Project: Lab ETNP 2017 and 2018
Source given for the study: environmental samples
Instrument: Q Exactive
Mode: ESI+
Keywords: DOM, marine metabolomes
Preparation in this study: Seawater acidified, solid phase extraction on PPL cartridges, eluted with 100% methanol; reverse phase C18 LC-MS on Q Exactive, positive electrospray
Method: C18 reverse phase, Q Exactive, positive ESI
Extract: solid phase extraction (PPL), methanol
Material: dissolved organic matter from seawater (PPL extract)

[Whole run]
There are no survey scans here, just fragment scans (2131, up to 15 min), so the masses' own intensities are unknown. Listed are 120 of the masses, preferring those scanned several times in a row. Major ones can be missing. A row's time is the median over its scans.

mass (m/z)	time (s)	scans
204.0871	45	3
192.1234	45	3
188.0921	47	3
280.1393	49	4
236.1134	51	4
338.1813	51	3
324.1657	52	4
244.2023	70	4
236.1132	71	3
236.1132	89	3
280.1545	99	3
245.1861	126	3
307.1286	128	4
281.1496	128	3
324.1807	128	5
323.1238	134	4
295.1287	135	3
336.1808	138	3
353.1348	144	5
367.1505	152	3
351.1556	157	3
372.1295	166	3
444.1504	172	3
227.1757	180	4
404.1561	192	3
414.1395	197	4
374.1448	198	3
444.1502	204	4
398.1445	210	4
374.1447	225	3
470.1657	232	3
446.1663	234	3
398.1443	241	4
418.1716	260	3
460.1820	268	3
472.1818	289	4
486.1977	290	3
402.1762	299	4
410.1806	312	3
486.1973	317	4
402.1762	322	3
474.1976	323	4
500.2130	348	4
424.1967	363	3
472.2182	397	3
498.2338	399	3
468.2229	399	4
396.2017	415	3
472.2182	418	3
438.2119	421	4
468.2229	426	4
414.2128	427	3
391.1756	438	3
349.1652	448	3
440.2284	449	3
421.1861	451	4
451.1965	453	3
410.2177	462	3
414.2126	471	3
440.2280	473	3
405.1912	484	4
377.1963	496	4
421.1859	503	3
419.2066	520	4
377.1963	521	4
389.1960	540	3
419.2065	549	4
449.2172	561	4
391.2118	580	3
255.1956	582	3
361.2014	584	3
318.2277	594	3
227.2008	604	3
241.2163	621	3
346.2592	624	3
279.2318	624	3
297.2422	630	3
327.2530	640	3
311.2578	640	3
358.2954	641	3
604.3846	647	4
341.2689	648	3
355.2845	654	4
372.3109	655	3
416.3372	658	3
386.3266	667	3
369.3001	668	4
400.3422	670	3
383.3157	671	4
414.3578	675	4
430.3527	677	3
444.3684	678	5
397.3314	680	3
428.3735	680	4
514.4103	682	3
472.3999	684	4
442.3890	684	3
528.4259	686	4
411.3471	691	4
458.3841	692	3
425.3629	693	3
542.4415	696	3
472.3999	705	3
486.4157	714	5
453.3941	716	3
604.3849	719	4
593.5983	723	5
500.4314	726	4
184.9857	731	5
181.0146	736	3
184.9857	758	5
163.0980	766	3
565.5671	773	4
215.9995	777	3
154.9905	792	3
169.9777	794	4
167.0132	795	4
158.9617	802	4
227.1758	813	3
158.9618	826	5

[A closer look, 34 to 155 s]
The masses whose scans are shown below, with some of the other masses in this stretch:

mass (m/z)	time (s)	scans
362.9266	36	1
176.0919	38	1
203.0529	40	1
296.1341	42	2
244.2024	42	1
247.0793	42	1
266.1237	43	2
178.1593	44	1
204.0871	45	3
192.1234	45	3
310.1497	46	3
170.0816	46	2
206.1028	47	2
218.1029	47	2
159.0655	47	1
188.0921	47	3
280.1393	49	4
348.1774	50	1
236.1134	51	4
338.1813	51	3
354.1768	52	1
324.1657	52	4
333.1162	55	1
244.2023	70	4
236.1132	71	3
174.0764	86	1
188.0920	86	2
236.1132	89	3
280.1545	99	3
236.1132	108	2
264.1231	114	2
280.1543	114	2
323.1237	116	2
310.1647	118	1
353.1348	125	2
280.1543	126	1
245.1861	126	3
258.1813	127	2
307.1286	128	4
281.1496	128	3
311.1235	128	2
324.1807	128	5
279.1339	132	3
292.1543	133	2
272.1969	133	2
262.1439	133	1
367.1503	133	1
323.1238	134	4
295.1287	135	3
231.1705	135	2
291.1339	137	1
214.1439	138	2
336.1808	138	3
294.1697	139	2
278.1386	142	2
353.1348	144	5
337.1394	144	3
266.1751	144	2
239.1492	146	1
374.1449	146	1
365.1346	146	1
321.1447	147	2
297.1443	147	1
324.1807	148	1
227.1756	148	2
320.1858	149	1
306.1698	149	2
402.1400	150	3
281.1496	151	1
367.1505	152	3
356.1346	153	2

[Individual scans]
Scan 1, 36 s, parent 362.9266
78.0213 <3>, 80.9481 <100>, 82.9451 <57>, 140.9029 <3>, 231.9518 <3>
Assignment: Reads as salt cluster ion.

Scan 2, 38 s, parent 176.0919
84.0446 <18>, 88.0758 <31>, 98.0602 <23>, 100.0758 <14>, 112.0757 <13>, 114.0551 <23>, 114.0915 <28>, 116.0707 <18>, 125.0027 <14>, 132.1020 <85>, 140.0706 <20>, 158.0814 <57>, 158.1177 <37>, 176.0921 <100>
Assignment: Ion C7H14NO4+, likely [M+H]+ of C7H13NO4; structure open.
Assigned peaks:
- 84.0446 = C4H6NO+
- 88.0758 = C4H10NO+
- 98.0602 = C5H8NO+
- 100.0758 = C5H10NO+
- 112.0757 = C6H10NO+
- 114.0551 = C5H8NO2+
- 114.0915 = C6H12NO+
- 116.0707 = C5H10NO2+
- 132.1020 = C6H14NO2+
- 140.0706 = C7H10NO2+
- 158.0814 = C7H12NO3+
- 176.0921 = C7H14NO4+ (precursor)

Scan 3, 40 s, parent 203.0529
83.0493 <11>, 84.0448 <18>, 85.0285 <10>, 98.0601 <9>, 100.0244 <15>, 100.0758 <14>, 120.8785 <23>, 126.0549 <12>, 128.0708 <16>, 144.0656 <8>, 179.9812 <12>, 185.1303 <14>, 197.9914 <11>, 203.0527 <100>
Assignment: Tentative composition C6H12NaO6+. This spectrum alone may not be enough to confirm it.

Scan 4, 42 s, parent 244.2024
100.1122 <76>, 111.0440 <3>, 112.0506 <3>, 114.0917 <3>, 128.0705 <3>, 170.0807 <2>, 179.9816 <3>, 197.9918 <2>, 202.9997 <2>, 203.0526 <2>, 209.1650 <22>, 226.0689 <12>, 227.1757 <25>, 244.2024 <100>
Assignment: Tentatively N'-(6-aminohexyl)hexanediamide, NCCCCCCNC(=O)CCCCC(N)=O (C12H25N3O2, [M+H]+).
Assigned peaks:
- 100.1122 = C6H14N+
- 111.0440 = C6H7O2+
- 112.0506 = C4H6N3O+
- 114.0917 = C6H12NO+
- 128.0705 = C6H10NO2+
- 209.1650 = C12H21N2O+
- 227.1757 = C12H23N2O2+
- 244.2024 = C12H26N3O2+ (precursor)
Chance of each structure for C12H25N3O2 [M+H]+:
- N'-(6-aminohexyl)hexanediamide, NCCCCCCNC(=O)CCCCC(N)=O (50%)
- other (50%)

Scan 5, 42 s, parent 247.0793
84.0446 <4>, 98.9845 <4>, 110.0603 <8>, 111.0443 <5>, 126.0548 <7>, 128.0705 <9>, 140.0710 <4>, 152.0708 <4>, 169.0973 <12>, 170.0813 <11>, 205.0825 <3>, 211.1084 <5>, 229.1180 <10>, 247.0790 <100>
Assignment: Small ions: 170.0813 C8H12NO3+, 152.0708 C8H10NO2+, 140.0710 C7H10NO2+, 111.0443 C6H7O2+, 110.0603 C6H8NO+, 84.0446 C4H6NO+. Formula: undetermined. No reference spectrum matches.

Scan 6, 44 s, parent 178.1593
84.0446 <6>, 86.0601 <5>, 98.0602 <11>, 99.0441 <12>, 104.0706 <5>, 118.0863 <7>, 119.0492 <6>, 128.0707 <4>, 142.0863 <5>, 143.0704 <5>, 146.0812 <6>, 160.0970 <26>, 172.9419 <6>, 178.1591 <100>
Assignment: Tentative composition C12H20N+. This spectrum alone may not be enough to confirm it.

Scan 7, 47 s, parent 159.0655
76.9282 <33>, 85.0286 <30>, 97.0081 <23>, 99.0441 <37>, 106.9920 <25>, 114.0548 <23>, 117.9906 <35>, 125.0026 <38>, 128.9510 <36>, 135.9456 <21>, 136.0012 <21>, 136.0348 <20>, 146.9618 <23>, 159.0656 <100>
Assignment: Ion C7H11O4+, likely [M+H]+ of C7H10O4; structure open. Some main peaks are unassigned, so the spectrum may be mixed.

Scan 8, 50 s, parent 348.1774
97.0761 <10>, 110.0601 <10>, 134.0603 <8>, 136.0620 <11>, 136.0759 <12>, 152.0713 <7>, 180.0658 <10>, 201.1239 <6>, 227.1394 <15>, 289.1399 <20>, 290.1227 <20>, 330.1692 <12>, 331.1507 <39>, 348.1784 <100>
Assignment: Tentative composition C14H26N3O7+.
Assigned peaks:
- 97.0761 = C5H9N2+
- 110.0601 = C6H8NO+
- 134.0603 = C8H8NO+
- 136.0759 = C8H10NO+
- 152.0713 = C8H10NO2+
- 180.0658 = C9H10NO3+
- 201.1239 = C9H17N2O3+
- 227.1394 = C11H19N2O3+
- 289.1399 = C12H21N2O6+
- 290.1227 = C12H20NO7+
- 331.1507 = C14H23N2O7+
- 348.1784 = C14H26N3O7+ (precursor)

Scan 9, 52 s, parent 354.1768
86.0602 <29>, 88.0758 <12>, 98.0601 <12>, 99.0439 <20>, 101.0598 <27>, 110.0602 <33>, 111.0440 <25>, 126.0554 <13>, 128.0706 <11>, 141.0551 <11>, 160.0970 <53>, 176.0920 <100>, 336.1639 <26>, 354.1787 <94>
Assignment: Tentative formulas, best first: C14H28NO9+, score 0.87. Under C14H28NO9+: assigned product ions: 336.1639 C14H26NO8+, 176.0920 C7H14NO4+, 160.0970 C7H14NO3+, 141.0551 C7H9O3+, 128.0706 C6H10NO2+, 126.0554 C6H8NO2+, 111.0440 C6H7O2+, 110.0602 C6H8NO+, 101.0598 C5H9O2+, 99.0439 C5H7O2+, 98.0601 C5H8NO+, 88.0758 C4H10NO+, 86.0602 C4H8NO+. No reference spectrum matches.

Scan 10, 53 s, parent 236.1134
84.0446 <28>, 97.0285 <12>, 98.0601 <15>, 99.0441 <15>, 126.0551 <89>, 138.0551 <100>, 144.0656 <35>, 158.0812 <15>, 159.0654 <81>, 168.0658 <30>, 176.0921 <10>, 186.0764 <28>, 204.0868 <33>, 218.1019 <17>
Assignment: [M+H]+ of C9H17NO6; probably Methyl 2-acetamido-2-deoxy-glucopyranoside, COC1OC(CO)C(O)C(O)C1NC(C)=O or a near isomer. Likely class: Organooxygen compounds.
Assigned peaks:
- 84.0446 = C4H6NO+
- 97.0285 = C5H5O2+
- 98.0601 = C5H8NO+
- 99.0441 = C5H7O2+
- 126.0551 = C6H8NO2+
- 138.0551 = C7H8NO2+
- 144.0656 = C6H10NO3+
- 158.0812 = C7H12NO3+
- 159.0654 = C7H11O4+
- 168.0658 = C8H10NO3+
- 176.0921 = C7H14NO4+
- 186.0764 = C8H12NO4+
- 204.0868 = C8H14NO5+
- 218.1019 = C9H16NO5+

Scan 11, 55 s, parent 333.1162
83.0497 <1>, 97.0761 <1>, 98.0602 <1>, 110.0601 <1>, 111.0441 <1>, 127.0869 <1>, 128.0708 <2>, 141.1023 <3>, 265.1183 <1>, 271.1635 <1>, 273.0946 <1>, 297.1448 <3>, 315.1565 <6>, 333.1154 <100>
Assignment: Tentative composition C12H22NaO9+. Another ion of the same compound would help confirm this.

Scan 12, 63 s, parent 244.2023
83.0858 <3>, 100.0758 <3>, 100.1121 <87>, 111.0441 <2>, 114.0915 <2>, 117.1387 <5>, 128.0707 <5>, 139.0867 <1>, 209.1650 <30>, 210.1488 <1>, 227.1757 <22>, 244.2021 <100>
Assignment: Tentatively N'-(6-aminohexyl)hexanediamide, NCCCCCCNC(=O)CCCCC(N)=O (C12H25N3O2, [M+H]+).
Assigned peaks:
- 100.1121 = C6H14N+
- 117.1387 = C6H17N2+
- 128.0707 = C6H10NO2+
- 209.1650 = C12H21N2O+
- 227.1757 = C12H23N2O2+
- 244.2021 = C12H26N3O2+ (precursor)
Chance of each structure for C12H25N3O2 [M+H]+:
- N'-(6-aminohexyl)hexanediamide, NCCCCCCNC(=O)CCCCC(N)=O (52%)
- other (48%)

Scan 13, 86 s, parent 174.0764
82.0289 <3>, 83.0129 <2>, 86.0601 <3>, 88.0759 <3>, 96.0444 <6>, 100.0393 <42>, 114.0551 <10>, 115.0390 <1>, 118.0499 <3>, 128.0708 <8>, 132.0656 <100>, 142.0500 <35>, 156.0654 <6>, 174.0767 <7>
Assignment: Ion C7H12NO4+, likely [M+H]+ of C7H11NO4; structure open.
Assigned peaks:
- 96.0444 = C5H6NO+
- 100.0393 = C4H6NO2+
- 114.0551 = C5H8NO2+
- 128.0708 = C6H10NO2+
- 132.0656 = C5H10NO3+
- 142.0500 = C6H8NO3+
- 156.0654 = C7H10NO3+
- 174.0767 = C7H12NO4+ (precursor)

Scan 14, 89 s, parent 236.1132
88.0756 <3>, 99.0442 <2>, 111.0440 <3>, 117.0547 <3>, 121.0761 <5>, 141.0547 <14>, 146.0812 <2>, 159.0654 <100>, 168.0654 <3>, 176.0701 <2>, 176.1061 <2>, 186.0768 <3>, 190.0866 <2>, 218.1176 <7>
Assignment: Likely triacetin, CC(=O)OCC(COC(C)=O)OC(C)=O (C9H14O6, [M+NH4]+).
Assigned peaks:
- 141.0547 = C7H9O3+
- 159.0654 = C7H11O4+
Chance of each structure for C9H14O6 [M+NH4]+:
- triacetin, CC(=O)OCC(COC(C)=O)OC(C)=O (78%)
- 1,1-diacetyloxypropan-2-yl acetate, CC(=O)OC(C)C(OC(C)=O)OC(C)=O (4%)
- other (18%)

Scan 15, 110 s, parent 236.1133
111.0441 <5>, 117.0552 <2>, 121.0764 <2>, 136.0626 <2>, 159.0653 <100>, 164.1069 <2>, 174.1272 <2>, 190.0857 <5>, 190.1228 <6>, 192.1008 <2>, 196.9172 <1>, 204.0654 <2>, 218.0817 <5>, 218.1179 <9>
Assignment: Likely triacetin, CC(=O)OCC(COC(C)=O)OC(C)=O (C9H14O6, [M+NH4]+).
Assigned peaks:
- 111.0441 = C6H7O2+
- 159.0653 = C7H11O4+
Chance of each structure for C9H14O6 [M+NH4]+:
- triacetin, CC(=O)OCC(COC(C)=O)OC(C)=O (81%)
- 1,1-diacetyloxypropan-2-yl acetate, CC(=O)OC(C)C(OC(C)=O)OC(C)=O (4%)
- other (15%)

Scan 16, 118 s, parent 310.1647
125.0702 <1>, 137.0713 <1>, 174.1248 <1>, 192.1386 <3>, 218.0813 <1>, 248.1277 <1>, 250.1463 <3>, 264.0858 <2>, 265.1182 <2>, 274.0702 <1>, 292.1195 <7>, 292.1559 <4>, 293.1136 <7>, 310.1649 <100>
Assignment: Composition C16H24NO5+; not identified further. Another ion of the same compound would help confirm this.

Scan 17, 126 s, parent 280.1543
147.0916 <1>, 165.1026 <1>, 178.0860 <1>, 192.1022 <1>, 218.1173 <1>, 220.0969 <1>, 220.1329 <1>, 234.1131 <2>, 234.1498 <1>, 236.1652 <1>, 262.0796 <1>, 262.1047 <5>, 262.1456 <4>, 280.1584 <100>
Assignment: Mass differences fit CO2 to 236.1652, CH2O2 to 234.1498, C2H6O to 234.1131, C2H4O2 to 220.1329. Small ions: 147.0916 C9H11N2+. Formula: undetermined. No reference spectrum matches.

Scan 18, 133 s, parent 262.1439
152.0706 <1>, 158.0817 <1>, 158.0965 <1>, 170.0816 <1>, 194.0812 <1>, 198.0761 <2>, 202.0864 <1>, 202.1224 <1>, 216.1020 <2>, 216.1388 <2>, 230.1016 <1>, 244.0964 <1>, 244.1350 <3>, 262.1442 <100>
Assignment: Composition C15H20NO3+; not identified further.
Assigned peaks:
- 152.0706 = C8H10NO2+
- 158.0817 = C7H12NO3+
- 158.0965 = C11H12N+
- 170.0816 = C8H12NO3+
- 194.0812 = C10H12NO3+
- 202.0864 = C12H12NO2+
- 202.1224 = C13H16NO+
- 216.1020 = C13H14NO2+
- 216.1388 = C14H18NO+
- 262.1442 = C15H20NO3+ (precursor)

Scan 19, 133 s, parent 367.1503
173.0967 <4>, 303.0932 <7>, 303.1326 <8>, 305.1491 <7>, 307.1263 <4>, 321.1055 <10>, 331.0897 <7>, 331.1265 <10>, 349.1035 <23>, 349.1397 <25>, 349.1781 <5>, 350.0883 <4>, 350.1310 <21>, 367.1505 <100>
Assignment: Tentative composition C17H23N2O7+. A better scan would help confirm this.

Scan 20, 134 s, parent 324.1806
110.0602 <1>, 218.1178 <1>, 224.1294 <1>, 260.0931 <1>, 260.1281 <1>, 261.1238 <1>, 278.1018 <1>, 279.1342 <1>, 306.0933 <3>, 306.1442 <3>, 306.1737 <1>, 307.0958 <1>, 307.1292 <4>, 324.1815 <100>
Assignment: Tentative composition C17H26NO5+. A better scan would help confirm this.

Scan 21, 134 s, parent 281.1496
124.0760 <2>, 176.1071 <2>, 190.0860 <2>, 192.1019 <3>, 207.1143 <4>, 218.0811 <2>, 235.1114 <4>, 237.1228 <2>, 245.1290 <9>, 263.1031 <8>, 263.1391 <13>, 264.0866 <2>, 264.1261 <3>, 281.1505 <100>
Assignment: Composition C14H21N2O4+; not identified further. A better scan would help confirm this.
Assigned peaks:
- 124.0760 = C7H10NO+
- 176.1071 = C11H14NO+
- 190.0860 = C11H12NO2+
- 192.1019 = C11H14NO2+
- 218.0811 = C12H12NO3+
- 237.1228 = C12H17N2O3+
- 245.1290 = C14H17N2O2+
- 263.1391 = C14H19N2O3+
- 281.1505 = C14H21N2O4+ (precursor)

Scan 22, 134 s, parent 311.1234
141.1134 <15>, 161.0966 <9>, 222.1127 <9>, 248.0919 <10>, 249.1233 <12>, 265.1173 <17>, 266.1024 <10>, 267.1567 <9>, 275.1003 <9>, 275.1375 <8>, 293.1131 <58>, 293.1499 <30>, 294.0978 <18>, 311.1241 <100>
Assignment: Ion C14H19N2O6+, likely [M+H]+ of C14H18N2O6; structure open.
Assigned peaks:
- 161.0966 = C11H13O+
- 222.1127 = C12H16NO3+
- 248.0919 = C13H14NO4+
- 249.1233 = C13H17N2O3+
- 265.1173 = C13H17N2O4+
- 266.1024 = C13H16NO5+
- 293.1131 = C14H17N2O5+
- 294.0978 = C14H16NO6+
- 311.1241 = C14H19N2O6+ (precursor)

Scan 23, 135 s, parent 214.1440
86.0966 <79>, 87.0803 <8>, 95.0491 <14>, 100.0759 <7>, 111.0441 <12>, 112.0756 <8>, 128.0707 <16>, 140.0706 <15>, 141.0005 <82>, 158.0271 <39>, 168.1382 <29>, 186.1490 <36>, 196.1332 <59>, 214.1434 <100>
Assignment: Composition C11H20NO3+; not identified further.
Assigned peaks:
- 86.0966 = C5H12N+
- 87.0803 = C5H11O+
- 95.0491 = C6H7O+
- 100.0759 = C5H10NO+
- 111.0441 = C6H7O2+
- 112.0756 = C6H10NO+
- 128.0707 = C6H10NO2+
- 140.0706 = C7H10NO2+
- 168.1382 = C10H18NO+
- 186.1490 = C10H20NO2+
- 196.1332 = C11H18NO2+
- 214.1434 = C11H20NO3+ (precursor)
Chance of each structure for C11H21NO4 [M+H-H2O]+:
- 6-(5-hydroxypentylamino)-6-oxohexanoic acid, O=C(O)CCCCC(=O)NCCCCCO (15%)
- other (85%)

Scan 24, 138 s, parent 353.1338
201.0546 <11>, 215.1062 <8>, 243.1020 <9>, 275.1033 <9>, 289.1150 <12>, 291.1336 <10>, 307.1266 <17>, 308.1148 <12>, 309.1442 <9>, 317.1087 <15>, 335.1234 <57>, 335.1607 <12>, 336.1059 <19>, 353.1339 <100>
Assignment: Tentative composition C16H21N2O7+.
Assigned peaks:
- 201.0546 = C12H9O3+
- 215.1062 = C14H15O2+
- 243.1020 = C15H15O3+
- 275.1033 = C14H15N2O4+
- 289.1150 = C12H19NO7+•
- 291.1336 = C15H19N2O4+
- 309.1442 = C15H21N2O5+
- 335.1234 = C16H19N2O6+
- 353.1339 = C16H21N2O7+ (precursor)

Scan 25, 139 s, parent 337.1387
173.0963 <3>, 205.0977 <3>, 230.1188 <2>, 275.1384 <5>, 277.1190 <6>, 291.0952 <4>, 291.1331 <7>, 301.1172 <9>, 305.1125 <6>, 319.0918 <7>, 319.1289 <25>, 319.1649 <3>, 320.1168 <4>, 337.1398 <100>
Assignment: Tentative composition C16H21N2O6+.
Assigned peaks:
- 173.0963 = C12H13O+
- 205.0977 = C11H13N2O2+
- 230.1188 = C14H16NO2+
- 275.1384 = C15H19N2O3+
- 277.1190 = C14H17N2O4+
- 291.1331 = C15H19N2O4+
- 301.1172 = C16H17N2O4+
- 305.1125 = C15H17N2O5+
- 319.1289 = C16H19N2O5+
- 337.1398 = C16H21N2O6+ (precursor)

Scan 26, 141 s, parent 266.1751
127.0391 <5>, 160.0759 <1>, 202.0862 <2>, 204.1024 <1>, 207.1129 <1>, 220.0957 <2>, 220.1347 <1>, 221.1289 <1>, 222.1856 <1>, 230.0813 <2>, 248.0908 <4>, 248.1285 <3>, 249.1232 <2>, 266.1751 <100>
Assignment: Composition C15H24NO3+; not identified further. A better scan would help confirm this.

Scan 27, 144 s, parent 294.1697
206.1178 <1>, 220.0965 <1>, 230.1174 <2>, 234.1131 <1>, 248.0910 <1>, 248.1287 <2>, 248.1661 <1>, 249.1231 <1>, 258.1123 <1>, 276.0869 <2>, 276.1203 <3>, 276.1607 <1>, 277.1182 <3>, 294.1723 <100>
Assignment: Mass differences fit C2H6O to 248.1287. Formula: undetermined. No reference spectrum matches.

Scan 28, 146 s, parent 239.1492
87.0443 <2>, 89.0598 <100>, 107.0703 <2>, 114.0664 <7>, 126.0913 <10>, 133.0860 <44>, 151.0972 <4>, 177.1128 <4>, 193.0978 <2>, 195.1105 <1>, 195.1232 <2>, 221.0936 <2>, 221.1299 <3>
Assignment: Likely pentaethylene glycol, OCCOCCOCCOCCOCCO (C10H22O6, [M+H]+). Likely class: Organooxygen compounds.
Assigned peaks:
- 89.0598 = C4H9O2+
- 133.0860 = C6H13O3+
Chance of each structure for C10H22O6 [M+H]+:
- pentaethylene glycol, OCCOCCOCCOCCOCCO (84%)
- other (16%)

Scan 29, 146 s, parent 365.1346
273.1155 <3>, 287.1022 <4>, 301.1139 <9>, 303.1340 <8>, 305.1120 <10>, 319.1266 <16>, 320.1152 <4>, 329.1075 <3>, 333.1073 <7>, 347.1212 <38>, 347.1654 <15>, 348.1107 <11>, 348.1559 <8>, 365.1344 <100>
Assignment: Tentative composition C17H21N2O7+.

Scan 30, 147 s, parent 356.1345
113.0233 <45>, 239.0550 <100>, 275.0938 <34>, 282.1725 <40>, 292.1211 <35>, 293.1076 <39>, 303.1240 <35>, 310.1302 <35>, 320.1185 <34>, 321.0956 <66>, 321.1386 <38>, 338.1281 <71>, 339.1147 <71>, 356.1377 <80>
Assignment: Composition C16H22NO8+; not identified further. A better scan would help confirm this.

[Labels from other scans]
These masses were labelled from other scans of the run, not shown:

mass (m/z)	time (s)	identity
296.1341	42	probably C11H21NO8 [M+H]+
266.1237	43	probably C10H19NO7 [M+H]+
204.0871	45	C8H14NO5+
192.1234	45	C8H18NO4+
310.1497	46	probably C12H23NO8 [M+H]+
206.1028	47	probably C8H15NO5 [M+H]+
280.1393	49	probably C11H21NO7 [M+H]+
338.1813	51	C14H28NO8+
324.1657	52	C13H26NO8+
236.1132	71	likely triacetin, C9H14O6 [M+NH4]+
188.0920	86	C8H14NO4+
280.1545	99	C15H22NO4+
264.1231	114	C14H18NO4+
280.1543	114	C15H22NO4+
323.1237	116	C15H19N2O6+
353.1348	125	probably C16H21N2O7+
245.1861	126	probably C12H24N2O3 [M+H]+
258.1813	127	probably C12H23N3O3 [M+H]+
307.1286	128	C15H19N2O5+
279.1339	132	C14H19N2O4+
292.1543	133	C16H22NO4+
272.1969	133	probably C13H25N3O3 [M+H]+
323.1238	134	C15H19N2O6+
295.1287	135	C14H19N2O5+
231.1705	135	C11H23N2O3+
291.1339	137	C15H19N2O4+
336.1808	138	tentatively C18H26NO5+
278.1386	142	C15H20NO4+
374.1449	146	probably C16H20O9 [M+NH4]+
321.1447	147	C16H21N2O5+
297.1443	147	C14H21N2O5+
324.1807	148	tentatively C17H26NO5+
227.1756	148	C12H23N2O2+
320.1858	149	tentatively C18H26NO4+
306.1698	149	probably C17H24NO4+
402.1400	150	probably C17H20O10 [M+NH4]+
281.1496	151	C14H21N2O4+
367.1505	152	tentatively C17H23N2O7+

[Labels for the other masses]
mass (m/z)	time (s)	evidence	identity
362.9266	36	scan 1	probably a salt cluster ion
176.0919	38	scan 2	probably C7H13NO4 [M+H]+
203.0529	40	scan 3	tentatively C6H12NaO6+
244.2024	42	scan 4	tentatively N'-(6-aminohexyl)hexanediamide, C12H25N3O2 [M+H]+, usually a lab contaminant
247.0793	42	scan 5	no label
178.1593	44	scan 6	tentatively C12H20N+
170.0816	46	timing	probably [M+H-2H2O]+ of the molecule that gives 206.1028 (C8H15NO5)
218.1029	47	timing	probably [M+H-H2O]+ of the molecule that gives 236.1134 (likely Methyl 2-acetamido-2-deoxy-glucopyranoside or an isomer)
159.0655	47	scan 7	probably C7H10O4 [M+H]+ (the spectrum may be mixed)
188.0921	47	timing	probably [M+H-H2O]+ of the molecule that gives 206.1028 (C8H15NO5)
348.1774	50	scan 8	tentatively C14H26N3O7+
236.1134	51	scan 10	likely Methyl 2-acetamido-2-deoxy-glucopyranoside or an isomer, C9H17NO6 [M+H]+
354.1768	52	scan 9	no label
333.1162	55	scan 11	tentatively C12H22NaO9+
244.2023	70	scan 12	tentatively N'-(6-aminohexyl)hexanediamide, C12H25N3O2 [M+H]+, usually a lab contaminant
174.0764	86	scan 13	probably C7H11NO4 [M+H]+
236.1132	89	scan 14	likely triacetin, C9H14O6 [M+NH4]+
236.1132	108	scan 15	likely triacetin, C9H14O6 [M+NH4]+
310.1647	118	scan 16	probably C16H24NO5+
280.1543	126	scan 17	no label
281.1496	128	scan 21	probably C14H21N2O4+
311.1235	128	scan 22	probably C14H18N2O6 [M+H]+
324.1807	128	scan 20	tentatively C17H26NO5+
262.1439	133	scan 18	C15H20NO3+
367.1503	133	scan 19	tentatively C17H23N2O7+
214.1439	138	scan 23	C11H20NO3+
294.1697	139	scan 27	no label
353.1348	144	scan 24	tentatively C16H21N2O7+
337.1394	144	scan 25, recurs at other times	tentatively C16H21N2O6+ (perhaps background, or a peak's tail)
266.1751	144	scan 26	probably C15H24NO3+
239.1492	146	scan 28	likely pentaethylene glycol, C10H22O6 [M+H]+, usually a lab contaminant
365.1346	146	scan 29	tentatively C17H21N2O7+
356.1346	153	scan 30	probably C16H22NO8+

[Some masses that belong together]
- At 47 s, 3 masses probably come from one molecule, C8H15NO5: 206.1028 [M+H]+, 188.0921 [M+H-H2O]+ and 170.0816 [M+H-2H2O]+.
- At 51 s, 2 masses probably come from one molecule, likely Methyl 2-acetamido-2-deoxy-glucopyranoside or an isomer (C9H17NO6): 236.1134 [M+H]+ and 218.1029 [M+H-H2O]+.